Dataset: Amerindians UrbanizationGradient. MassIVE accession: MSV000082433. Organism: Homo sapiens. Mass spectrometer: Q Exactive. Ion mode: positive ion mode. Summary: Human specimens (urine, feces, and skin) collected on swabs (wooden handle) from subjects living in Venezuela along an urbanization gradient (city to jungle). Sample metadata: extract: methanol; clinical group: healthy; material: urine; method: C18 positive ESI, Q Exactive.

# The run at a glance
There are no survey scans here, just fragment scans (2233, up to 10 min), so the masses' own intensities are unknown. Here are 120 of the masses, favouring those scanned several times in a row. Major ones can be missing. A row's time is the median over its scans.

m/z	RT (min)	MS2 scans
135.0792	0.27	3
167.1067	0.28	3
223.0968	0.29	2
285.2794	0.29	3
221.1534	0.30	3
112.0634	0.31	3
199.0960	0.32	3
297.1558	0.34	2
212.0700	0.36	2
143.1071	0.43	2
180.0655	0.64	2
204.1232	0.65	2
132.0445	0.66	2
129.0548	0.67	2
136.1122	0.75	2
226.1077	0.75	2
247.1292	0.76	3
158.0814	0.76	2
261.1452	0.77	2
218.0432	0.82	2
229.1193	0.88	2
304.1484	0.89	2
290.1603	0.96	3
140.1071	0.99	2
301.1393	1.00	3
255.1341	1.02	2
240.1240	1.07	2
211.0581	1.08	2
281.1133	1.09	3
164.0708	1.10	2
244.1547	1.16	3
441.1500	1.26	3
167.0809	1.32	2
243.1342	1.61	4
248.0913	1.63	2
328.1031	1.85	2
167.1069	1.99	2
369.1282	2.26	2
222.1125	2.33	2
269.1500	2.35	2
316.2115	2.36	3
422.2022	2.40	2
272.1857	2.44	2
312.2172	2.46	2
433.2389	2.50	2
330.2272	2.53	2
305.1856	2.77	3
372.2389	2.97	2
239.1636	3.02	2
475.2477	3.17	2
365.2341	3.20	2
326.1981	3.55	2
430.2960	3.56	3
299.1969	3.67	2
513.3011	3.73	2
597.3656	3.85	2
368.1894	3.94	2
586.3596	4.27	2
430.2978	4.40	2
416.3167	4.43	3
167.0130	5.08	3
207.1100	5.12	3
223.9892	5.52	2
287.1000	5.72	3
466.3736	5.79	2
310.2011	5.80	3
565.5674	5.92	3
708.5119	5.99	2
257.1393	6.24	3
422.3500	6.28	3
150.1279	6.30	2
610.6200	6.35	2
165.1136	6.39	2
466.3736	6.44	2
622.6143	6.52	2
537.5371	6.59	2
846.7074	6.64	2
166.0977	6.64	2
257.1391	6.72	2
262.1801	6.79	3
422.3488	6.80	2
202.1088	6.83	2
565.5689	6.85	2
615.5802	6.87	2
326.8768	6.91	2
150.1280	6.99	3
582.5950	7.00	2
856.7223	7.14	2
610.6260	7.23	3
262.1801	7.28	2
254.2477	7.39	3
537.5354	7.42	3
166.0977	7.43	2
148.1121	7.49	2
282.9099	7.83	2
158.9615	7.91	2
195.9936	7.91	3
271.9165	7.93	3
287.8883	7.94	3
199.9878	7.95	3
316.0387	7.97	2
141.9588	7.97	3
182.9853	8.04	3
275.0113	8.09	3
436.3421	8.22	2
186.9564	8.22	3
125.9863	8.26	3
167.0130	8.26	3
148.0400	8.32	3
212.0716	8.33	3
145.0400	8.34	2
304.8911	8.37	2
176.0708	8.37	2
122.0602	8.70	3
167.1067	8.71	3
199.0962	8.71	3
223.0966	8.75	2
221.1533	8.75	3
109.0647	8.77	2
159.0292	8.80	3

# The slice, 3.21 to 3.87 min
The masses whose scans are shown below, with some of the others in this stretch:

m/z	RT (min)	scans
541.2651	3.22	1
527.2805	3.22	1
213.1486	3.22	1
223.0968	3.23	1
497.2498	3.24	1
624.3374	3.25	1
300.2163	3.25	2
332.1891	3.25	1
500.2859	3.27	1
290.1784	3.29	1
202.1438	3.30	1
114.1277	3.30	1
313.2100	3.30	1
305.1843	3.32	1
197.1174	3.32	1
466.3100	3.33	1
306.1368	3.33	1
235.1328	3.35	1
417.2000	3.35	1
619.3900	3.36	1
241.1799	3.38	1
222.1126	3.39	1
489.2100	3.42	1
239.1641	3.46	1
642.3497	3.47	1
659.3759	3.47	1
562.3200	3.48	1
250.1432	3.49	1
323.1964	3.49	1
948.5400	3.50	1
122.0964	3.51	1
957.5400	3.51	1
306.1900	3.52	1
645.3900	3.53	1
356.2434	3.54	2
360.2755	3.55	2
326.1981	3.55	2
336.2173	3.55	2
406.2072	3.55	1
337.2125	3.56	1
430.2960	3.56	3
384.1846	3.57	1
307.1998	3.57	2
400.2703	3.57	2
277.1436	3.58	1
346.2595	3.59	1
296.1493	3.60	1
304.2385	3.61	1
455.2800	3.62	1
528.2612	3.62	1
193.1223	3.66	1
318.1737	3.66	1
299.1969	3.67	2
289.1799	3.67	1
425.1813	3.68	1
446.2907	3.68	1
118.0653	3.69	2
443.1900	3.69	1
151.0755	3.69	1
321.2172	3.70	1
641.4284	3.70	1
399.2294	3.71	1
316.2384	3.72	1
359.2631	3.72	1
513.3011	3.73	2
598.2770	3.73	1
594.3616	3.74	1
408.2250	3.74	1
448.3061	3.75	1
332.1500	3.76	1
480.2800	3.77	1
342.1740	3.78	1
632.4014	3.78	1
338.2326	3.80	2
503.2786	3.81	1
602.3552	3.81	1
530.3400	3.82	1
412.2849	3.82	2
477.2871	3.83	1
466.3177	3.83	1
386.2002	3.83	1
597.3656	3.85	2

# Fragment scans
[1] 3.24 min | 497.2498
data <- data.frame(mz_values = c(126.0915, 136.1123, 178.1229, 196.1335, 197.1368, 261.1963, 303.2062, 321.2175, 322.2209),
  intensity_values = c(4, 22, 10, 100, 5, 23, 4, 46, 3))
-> Tentative composition C24H37N2O9+. Another ion of the same compound would help confirm this. Confidence 0.56.
Peak assignments: 126.0915 C7H12NO+; 136.1123 C9H14N+; 178.1229 C11H16NO+; 196.1335 C11H18NO2+; 261.1963 C16H25N2O+; 303.2062 C18H27N2O2+; 321.2175 C18H29N2O3+

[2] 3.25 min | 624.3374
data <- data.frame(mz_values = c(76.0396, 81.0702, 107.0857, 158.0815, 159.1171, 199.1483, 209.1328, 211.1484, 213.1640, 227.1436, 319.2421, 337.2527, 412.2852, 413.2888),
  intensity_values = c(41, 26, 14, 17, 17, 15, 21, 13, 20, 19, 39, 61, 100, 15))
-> [M+H-H2O]+ of C32H51NO12; a weak lead is CC(CCC(=O)NCC(=O)O)C1CCC2C3C(O)CC4CC(OC5OC(C(=O)O)C(O)C(O)C5O)CCC4(C)C3CC(O)C12C or something close to it. Confidence 0.51. Class: Steroids and steroid derivatives.
Possible structures for C32H51NO12 [M+H-H2O]+ (probability): CC(CCC(=O)NCC(=O)O)C1CCC2C3C(O)CC4CC(OC5OC(C(=O)O)C(O)C(O)C5O)CCC4(C)C3CC(O)C12C, p=0.12; CC(CCC(=O)NCC(=O)O)C1CCC2C3C(O)CC4CC(O)CCC4(C)C3CC(OC3OC(C(=O)O)C(O)C(O)C3O)C12C (in silico), p=0.06; CC(CCC(=O)NCC(=O)O)C1CCC2C3CCC4CC(OC5OC(C(=O)O)C(O)C(O)C5O)CC(O)C4(C)C3CC(O)C12C, p=0.05; none of these, p=0.77
Peak assignments: 76.0396 C2H6NO2+; 81.0702 C6H9+; 107.0857 C8H11+; 158.0815 C7H12NO3+; 159.1171 C12H15+; 199.1483 C15H19+; 209.1328 C16H17+; 211.1484 C16H19+; 213.1640 C16H21+; 227.1436 C16H19O+; 319.2421 C24H31+; 337.2527 C24H33O+; 412.2852 C26H38NO3+

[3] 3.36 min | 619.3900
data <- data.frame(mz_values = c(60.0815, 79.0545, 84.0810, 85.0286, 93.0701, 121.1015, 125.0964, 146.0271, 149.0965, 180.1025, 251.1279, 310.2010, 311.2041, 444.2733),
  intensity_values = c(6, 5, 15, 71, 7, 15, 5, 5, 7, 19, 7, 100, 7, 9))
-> Possibly a dimer of the ion at 310.2010. Small ions: 149.0965 C10H13O+, 125.0964 C8H13O+, 121.1015 C9H13+, 93.0701 C7H9+, 85.0286 C4H5O2+, 84.0810 C5H10N+, 60.0815 C3H10N+.

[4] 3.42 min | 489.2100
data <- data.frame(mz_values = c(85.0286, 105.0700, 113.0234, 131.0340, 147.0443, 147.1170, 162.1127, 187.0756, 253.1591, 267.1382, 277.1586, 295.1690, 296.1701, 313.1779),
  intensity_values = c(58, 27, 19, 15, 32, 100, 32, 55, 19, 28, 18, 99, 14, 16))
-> Candidate ion formulas, none certain: C21H33N2O11+, score 0.25. Mass differences fit C6H8O6 to 313.1779. Small ions: 147.1170 C11H15+, 113.0234 C5H5O3+, 105.0700 C8H9+, 85.0286 C4H5O2+.

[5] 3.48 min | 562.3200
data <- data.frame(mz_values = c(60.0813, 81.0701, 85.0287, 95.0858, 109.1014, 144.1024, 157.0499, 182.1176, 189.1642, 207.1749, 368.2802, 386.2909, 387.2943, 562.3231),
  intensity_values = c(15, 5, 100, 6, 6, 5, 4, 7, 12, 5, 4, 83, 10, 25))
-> C27H48NO11+; most likely C27H47NO11 as [M+H]+. No structure assigned. Confidence 0.81.
Peak assignments: 60.0813 C3H10N+; 81.0701 C6H9+; 85.0287 C4H5O2+; 95.0858 C7H11+; 109.1014 C8H13+; 144.1024 C7H14NO2+; 157.0499 C7H9O4+; 182.1176 C10H16NO2+; 189.1642 C14H21+; 207.1749 C14H23O+; 368.2802 C21H38NO4+; 386.2909 C21H40NO5+; 562.3231 C27H48NO11+ precursor

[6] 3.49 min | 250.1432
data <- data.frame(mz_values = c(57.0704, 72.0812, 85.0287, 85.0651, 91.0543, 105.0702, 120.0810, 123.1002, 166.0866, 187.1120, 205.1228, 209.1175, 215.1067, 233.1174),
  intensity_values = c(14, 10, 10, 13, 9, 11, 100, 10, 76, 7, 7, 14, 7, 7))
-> Tentative: 2-pentanamido-3-phenylpropanoic acid (C14H19NO3, [M+H]+), C(=O)(CCCC)NC(Cc1ccccc1)C(=O)O, or a close isomer.
Peak assignments: 57.0704 C4H9+; 85.0651 C5H9O+; 91.0543 C7H7+; 105.0702 C8H9+; 120.0810 C8H10N+; 166.0866 C9H12NO2+

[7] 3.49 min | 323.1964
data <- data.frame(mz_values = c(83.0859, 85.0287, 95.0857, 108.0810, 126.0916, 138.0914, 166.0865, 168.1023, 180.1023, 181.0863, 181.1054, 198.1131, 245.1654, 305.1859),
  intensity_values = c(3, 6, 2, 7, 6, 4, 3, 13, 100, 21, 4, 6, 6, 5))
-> Tentative composition C17H27N2O4+. This scan alone may not settle the call. Confidence 0.79.
Peak assignments: 85.0287 C4H5O2+; 108.0810 C7H10N+; 126.0916 C7H12NO+; 168.1023 C9H14NO2+; 180.1023 C10H14NO2+; 181.0863 C10H13O3+; 198.1131 C10H16NO3+; 245.1654 C15H21N2O+; 305.1859 C17H25N2O3+

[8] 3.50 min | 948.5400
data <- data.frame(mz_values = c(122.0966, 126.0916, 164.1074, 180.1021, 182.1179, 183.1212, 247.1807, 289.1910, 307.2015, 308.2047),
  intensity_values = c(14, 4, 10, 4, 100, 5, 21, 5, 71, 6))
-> Small ions: 164.1074 C10H14NO+, 122.0966 C8H12N+.

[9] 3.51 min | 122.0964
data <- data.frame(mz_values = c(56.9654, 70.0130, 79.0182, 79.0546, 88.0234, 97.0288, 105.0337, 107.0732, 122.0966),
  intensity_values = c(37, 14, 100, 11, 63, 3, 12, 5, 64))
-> Tentative composition C8H12N+. The call may need more than this one scan. Much of the strong signal is not assigned to this ion.

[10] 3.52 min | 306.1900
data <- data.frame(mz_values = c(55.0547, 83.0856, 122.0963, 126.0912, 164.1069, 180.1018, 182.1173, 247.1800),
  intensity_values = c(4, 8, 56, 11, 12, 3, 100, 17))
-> Small ions: 122.0963 C8H12N+, 83.0856 C6H11+.

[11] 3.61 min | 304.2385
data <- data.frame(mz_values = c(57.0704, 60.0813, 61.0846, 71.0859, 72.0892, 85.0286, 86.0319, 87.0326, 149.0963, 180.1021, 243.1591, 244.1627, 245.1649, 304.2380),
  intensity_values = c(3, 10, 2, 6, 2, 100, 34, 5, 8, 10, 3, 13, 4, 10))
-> Small ions: 85.0286 C4H5O2+, 71.0859 C5H11+, 60.0813 C3H10N+.

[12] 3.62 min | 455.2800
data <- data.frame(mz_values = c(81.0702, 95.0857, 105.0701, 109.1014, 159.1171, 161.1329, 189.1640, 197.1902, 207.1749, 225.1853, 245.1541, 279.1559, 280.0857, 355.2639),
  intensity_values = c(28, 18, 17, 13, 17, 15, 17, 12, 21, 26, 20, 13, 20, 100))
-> Tentative composition C28H39O5+. Confidence 0.55.
Peak assignments: 81.0702 C6H9+; 95.0857 C7H11+; 105.0701 C8H9+; 109.1014 C8H13+; 159.1171 C12H15+; 161.1329 C12H17+; 189.1640 C14H21+; 197.1902 C13H25O+; 207.1749 C14H23O+; 225.1853 C14H25O2+; 245.1541 C16H21O2+; 355.2639 C24H35O2+

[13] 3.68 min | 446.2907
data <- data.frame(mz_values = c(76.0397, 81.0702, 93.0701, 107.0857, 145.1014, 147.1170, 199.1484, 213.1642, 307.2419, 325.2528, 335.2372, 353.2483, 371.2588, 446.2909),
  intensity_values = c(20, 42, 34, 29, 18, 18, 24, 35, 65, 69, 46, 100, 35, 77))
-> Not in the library, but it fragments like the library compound (CC(CCC(=O)OCCN)C1CCC2C3C(O)CC4CC(O)CCC4(C)C3CC(=O)C12C) offset by -4.0313 = -H4. So [M+H]+ of C26H39NO5. The formula is firmer than the structure.
Peak assignments: 107.0857 C8H11+; 145.1014 C11H13+; 147.1170 C11H15+; 199.1484 C15H19+; 213.1642 C16H21+; 307.2419 C23H31+; 325.2528 C23H33O+; 335.2372 C24H31O+; 353.2483 C24H33O2+; 371.2588 C24H35O3+; 446.2909 C26H40NO5+ precursor

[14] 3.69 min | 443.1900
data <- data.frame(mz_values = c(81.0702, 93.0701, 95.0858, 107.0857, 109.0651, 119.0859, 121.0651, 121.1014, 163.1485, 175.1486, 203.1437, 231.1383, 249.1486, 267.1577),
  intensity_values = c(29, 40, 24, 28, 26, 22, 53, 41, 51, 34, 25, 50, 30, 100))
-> Candidate ion formulas, none certain: C19H32NaO10+, score 0.33. Mass differences fit C6H8O6 to 267.1577. Small ions: 163.1485 C12H19+, 121.1014 C9H13+, 121.0651 C8H9O+, 119.0859 C9H11+, 109.0651 C7H9O+, 107.0857 C8H11+, 95.0858 C7H11+, 93.0701 C7H9+, 81.0702 C6H9+.

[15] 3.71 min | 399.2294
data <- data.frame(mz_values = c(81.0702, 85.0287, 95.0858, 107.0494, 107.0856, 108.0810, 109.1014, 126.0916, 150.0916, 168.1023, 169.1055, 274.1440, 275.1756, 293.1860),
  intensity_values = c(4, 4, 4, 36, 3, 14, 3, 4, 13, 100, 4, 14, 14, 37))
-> C23H31N2O4+; most likely C23H30N2O4 as [M+H]+. No structure assigned. Confidence 0.83.
Peak assignments: 81.0702 C6H9+; 85.0287 C4H5O2+; 95.0858 C7H11+; 107.0494 C7H7O+; 108.0810 C7H10N+; 126.0916 C7H12NO+; 150.0916 C9H12NO+; 168.1023 C9H14NO2+; 274.1440 C16H20NO3+; 275.1756 C16H23N2O2+; 293.1860 C16H25N2O3+

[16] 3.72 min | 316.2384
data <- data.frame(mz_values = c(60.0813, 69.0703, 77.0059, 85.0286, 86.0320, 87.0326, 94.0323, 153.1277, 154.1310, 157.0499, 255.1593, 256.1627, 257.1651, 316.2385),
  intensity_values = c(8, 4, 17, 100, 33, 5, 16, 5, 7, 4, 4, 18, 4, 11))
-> Small ions: 153.1277 C10H17O+, 85.0286 C4H5O2+, 60.0813 C3H10N+.

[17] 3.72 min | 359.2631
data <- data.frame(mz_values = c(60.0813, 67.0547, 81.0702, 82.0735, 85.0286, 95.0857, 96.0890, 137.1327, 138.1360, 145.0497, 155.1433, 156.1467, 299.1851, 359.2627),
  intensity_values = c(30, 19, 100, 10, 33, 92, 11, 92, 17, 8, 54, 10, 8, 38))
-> Small ions: 137.1327 C10H17+, 95.0857 C7H11+, 85.0286 C4H5O2+, 81.0702 C6H9+, 67.0547 C5H7+, 60.0813 C3H10N+.

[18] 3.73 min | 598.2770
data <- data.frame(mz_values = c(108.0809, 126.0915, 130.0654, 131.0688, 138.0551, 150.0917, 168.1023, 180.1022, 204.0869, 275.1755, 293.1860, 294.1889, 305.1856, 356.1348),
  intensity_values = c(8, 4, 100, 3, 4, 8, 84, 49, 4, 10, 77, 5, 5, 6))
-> Small ions: 150.0917 C9H12NO+, 130.0654 C9H8N+, 108.0809 C7H10N+.

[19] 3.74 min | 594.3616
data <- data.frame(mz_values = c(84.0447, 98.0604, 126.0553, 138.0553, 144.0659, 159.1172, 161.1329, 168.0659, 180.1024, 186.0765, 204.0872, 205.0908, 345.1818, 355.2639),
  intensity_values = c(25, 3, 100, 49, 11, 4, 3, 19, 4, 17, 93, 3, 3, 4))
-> [M+H]+ of C32H51NO9; a weak lead is CC(=O)NC1C(OC2C=C3CC(O)CCC3(C)C3CCC4(C)C(C(C)CCC(=O)O)CCC4C23)OC(CO)C(O)C1O or something close to it. Confidence 0.51. Class: Steroids and steroid derivatives.
Possible structures (probability): CC(=O)NC1C(OC2C=C3CC(O)CCC3(C)C3CCC4(C)C(C(C)CCC(=O)O)CCC4C23)OC(CO)C(O)C1O as [M+H]+, p=0.34; CC(=O)NC1C(OC2CCC3(C)C(C2)C(O)C(O)C2C4CCC(C(C)CCC(=O)O)C4(C)CCC23)OC(CO)C(O)C1O as [M+H-H2O]+, p=0.08; none of these, p=0.58
Peak assignments: 84.0447 C4H6NO+; 126.0553 C6H8NO2+; 138.0553 C7H8NO2+; 144.0659 C6H10NO3+; 159.1172 C12H15+; 168.0659 C8H10NO3+; 180.1024 C10H14NO2+; 186.0765 C8H12NO4+; 204.0872 C8H14NO5+; 355.2639 C24H35O2+

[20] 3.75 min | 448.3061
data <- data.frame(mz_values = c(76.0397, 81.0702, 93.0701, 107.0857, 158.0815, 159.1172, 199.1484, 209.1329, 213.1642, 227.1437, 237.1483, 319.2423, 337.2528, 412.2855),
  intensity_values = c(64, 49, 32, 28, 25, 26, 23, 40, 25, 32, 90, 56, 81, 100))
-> glycocholic acid, C26H43NO6, [M+H-H2O]+, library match (level 2). SMILES CC(CCC(O)=NCC(=O)O)C1CCC2C3C(O)CC4CC(O)CCC4(C)C3CC(O)C12C.
Peak assignments: 76.0397 C2H6NO2+; 81.0702 C6H9+; 93.0701 C7H9+; 107.0857 C8H11+; 158.0815 C7H12NO3+ (*C(C)CCC(O)=NCC(=O)O); 159.1172 C12H15+; 199.1484 C15H19+; 209.1329 C16H17+; 213.1642 C16H21+; 227.1437 C16H19O+; 319.2423 C24H31+; 337.2528 C24H33O+; 412.2855 C26H38NO3+

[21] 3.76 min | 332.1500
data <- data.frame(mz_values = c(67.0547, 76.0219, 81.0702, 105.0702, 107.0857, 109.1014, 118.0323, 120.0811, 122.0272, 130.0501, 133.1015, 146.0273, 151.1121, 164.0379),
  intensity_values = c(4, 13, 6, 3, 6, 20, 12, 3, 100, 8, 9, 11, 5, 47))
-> Small ions: 151.1121 C10H15O+, 133.1015 C10H13+, 130.0501 C5H8NO3+, 109.1014 C8H13+, 107.0857 C8H11+, 81.0702 C6H9+.

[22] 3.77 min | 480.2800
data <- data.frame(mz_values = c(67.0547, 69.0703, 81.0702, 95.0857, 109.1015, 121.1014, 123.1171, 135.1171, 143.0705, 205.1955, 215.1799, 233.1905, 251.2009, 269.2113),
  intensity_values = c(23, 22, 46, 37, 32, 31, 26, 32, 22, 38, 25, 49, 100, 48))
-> C22H42NO10+; most likely C22H38O10 as [M+NH4]+. No structure assigned. Confidence 0.73.
Peak assignments: 67.0547 C5H7+; 69.0703 C5H9+; 81.0702 C6H9+; 95.0857 C7H11+; 109.1015 C8H13+; 121.1014 C9H13+; 123.1171 C9H15+; 135.1171 C10H15+; 143.0705 C7H11O3+; 205.1955 C15H25+; 215.1799 C16H23+; 233.1905 C16H25O+; 251.2009 C16H27O2+; 269.2113 C16H29O3+

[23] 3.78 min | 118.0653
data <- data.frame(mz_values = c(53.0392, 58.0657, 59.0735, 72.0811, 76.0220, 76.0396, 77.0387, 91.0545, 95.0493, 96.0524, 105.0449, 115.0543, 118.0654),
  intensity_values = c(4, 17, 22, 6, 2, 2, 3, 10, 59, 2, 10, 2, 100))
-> Ion formula C8H8N+; adduct and structure open.

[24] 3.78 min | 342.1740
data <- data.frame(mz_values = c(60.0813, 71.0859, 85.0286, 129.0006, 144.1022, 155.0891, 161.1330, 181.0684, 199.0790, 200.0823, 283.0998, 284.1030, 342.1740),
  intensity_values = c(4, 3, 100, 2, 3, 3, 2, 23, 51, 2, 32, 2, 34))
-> Tentative composition C17H28NO4S+. Another ion of the same compound would help confirm this. Confidence 0.64.
Peak assignments: 60.0813 C3H10N+; 85.0286 C4H5O2+; 181.0684 C10H13OS+; 199.0790 C10H15O2S+; 283.0998 C14H19O4S+; 342.1740 C17H28NO4S+ precursor

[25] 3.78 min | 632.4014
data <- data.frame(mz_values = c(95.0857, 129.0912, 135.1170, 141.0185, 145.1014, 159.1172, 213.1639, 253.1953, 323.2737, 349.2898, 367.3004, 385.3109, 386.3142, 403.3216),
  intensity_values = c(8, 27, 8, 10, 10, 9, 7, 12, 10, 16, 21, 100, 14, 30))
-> C32H58NO11+; most likely C32H54O11 as [M+NH4]+. No structure assigned.

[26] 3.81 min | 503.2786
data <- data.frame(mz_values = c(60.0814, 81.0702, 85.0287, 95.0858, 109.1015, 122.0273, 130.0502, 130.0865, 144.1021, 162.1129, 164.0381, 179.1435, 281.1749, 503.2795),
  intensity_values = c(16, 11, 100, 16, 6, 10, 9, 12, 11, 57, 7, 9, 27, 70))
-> Tentative composition C24H43N2O7S+. Confidence 0.67.
Possible structures for C24H42N2O7S [M+H]+ (probability): CCCCCCCC=CC(CC(=O)OC(CC(=O)[O-])C[N+](C)(C)C)SCC(NC(C)=O)C(=O)O (in silico), p=0.10; CCCCCCCC=CC(CC(=O)OC(CCC(=O)[O-])[N+](C)(C)C)SCC(NC(C)=O)C(=O)O (in silico), p=0.04; none of these, p=0.86
Peak assignments: 60.0814 C3H10N+; 81.0702 C6H9+; 85.0287 C4H5O2+; 95.0858 C7H11+; 109.1015 C8H13+; 122.0273 C3H8NO2S+; 130.0502 C5H8NO3+; 130.0865 C6H12NO2+; 144.1021 C7H14NO2+; 162.1129 C7H16NO3+; 164.0381 C5H10NO3S+; 179.1435 C12H19O+; 281.1749 C16H25O4+; 503.2795 C24H43N2O7S+ precursor

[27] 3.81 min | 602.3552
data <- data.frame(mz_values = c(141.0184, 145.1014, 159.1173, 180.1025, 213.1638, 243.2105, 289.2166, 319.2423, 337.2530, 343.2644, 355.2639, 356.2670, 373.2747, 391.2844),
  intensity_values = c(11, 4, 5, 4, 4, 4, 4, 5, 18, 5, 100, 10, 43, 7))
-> Ion formula C30H52NO11+; adduct and structure open. Much of the strong signal is not assigned to this ion.

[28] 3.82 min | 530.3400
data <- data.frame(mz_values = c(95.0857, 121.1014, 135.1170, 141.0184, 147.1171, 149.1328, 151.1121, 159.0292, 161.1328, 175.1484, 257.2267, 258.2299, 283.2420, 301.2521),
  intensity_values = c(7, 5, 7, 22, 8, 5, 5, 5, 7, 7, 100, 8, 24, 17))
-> Small ions: 161.1328 C12H17+, 149.1328 C11H17+, 147.1171 C11H15+, 135.1170 C10H15+, 95.0857 C7H11+.

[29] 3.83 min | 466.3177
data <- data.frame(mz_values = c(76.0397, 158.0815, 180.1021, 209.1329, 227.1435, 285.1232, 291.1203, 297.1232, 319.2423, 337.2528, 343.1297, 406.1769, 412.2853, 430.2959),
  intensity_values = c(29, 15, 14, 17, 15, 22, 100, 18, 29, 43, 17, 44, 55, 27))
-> Elutes with scan 20, and the two masses fit one molecule, C26H43NO6, as [M+H-H2O]+ there and [M+H]+ here. That would make the ion C26H44NO6+.
Peak assignments: 76.0397 C2H6NO2+; 158.0815 C7H12NO3+; 180.1021 C10H14NO2+; 209.1329 C16H17+; 227.1435 C16H19O+; 319.2423 C24H31+; 337.2528 C24H33O+; 412.2853 C26H38NO3+; 430.2959 C26H40NO4+

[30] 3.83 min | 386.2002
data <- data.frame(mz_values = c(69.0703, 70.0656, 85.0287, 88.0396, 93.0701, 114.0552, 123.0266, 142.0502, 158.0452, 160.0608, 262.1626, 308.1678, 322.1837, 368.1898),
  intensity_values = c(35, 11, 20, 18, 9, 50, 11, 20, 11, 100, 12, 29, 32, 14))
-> Tentative composition C19H32NO5S+. Confidence 0.81.
Peak assignments: 69.0703 C5H9+; 70.0656 C4H8N+; 85.0287 C4H5O2+; 88.0396 C3H6NO2+; 93.0701 C7H9+; 114.0552 C5H8NO2+; 123.0266 C7H7S+; 142.0502 C6H8NO3+; 158.0452 C6H8NO4+; 160.0608 C6H10NO4+; 262.1626 C16H24NS+; 308.1678 C17H26NO2S+; 322.1837 C18H28NO2S+; 368.1898 C19H30NO4S+

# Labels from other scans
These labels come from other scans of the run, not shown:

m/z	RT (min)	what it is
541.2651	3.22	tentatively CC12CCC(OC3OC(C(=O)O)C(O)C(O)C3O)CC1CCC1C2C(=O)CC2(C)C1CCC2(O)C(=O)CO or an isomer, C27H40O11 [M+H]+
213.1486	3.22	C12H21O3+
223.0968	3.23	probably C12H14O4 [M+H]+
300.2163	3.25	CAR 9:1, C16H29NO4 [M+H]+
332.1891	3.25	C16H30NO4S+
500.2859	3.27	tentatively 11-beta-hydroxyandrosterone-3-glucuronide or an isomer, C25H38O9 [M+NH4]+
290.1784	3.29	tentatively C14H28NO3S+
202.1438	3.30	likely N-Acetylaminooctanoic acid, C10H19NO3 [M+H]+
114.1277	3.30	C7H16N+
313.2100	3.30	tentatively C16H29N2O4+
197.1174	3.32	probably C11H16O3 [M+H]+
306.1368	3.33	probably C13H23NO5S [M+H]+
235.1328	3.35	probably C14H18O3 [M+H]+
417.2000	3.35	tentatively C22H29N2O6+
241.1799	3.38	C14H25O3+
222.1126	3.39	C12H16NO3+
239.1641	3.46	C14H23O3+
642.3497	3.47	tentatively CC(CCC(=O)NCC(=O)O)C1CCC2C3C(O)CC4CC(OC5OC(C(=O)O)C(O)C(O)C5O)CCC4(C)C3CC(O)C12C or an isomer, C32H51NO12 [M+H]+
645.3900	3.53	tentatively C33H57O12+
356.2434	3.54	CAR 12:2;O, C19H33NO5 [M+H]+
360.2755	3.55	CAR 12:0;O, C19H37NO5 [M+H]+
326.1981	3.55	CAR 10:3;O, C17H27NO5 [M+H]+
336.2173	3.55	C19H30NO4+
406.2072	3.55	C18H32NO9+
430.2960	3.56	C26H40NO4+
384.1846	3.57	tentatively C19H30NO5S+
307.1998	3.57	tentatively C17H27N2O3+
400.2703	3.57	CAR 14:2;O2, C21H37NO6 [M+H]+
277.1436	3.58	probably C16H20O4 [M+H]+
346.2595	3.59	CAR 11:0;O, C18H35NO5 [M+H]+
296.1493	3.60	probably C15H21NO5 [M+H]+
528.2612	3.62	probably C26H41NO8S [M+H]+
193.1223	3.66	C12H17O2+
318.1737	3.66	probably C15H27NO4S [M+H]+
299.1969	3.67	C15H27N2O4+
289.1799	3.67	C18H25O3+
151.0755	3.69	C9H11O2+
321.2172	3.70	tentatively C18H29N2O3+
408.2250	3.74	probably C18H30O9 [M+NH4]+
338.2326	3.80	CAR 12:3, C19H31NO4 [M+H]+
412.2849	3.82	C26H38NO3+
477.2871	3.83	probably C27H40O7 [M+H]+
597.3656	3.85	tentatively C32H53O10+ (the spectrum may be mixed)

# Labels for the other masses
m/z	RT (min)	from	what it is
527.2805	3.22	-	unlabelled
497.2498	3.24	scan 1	tentatively C24H37N2O9+
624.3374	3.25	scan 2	tentatively CC(CCC(=O)NCC(=O)O)C1CCC2C3C(O)CC4CC(OC5OC(C(=O)O)C(O)C(O)C5O)CCC4(C)C3CC(O)C12C or an isomer, C32H51NO12 [M+H-H2O]+
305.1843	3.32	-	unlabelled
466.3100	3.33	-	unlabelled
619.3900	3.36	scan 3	unlabelled
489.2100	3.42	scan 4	unlabelled
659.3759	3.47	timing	probably [M+NH4]+ of the molecule that gives 642.3497 (C32H51NO12)
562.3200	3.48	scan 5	probably C27H47NO11 [M+H]+
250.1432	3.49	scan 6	tentatively 2-pentanamido-3-phenylpropanoic acid or an isomer, C14H19NO3 [M+H]+
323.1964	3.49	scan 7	tentatively C17H27N2O4+
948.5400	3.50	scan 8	unlabelled
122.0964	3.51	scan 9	tentatively C8H12N+ (the spectrum may be mixed)
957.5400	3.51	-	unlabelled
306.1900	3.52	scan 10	unlabelled
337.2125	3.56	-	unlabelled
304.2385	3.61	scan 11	unlabelled
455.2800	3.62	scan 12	tentatively C28H39O5+
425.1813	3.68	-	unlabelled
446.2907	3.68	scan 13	probably C26H39NO5 [M+H]+
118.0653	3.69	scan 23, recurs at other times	probably C8H8N+ (perhaps background, or a peak's tail)
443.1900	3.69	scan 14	unlabelled
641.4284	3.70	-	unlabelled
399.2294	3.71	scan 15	probably C23H30N2O4 [M+H]+
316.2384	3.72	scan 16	unlabelled
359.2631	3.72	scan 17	unlabelled
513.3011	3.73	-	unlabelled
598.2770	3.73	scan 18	unlabelled
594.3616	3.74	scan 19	tentatively CC(=O)NC1C(OC2C=C3CC(O)CCC3(C)C3CCC4(C)C(C(C)CCC(=O)O)CCC4C23)OC(CO)C(O)C1O or an isomer, C32H51NO9 [M+H]+
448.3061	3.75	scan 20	putatively glycocholic acid, C26H43NO6 [M+H-H2O]+
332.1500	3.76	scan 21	unlabelled
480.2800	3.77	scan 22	probably C22H38O10 [M+NH4]+
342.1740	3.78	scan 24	tentatively C17H28NO4S+
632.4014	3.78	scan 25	probably C32H54O11 [M+NH4]+
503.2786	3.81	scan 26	tentatively C24H43N2O7S+
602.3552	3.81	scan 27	probably C30H52NO11+ (the spectrum may be mixed)
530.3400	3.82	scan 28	unlabelled
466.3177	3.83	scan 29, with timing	probably [M+H]+ of the molecule that gives 448.3061 (putatively glycocholic acid)
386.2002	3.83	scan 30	tentatively C19H32NO5S+

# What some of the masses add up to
- At 3.47 min, 2 masses probably come from one molecule, tentatively CC(CCC(=O)NCC(=O)O)C1CCC2C3C(O)CC4CC(OC5OC(C(=O)O)C(O)C(O)C5O)CCC4(C)C3CC(O)C12C or an isomer (C32H51NO12): 642.3497 [M+H]+ and 659.3759 [M+NH4]+.
- At 3.75 min, 2 masses probably come from one molecule, putatively glycocholic acid (C26H43NO6): 448.3061 [M+H-H2O]+ and 466.3177 [M+H]+.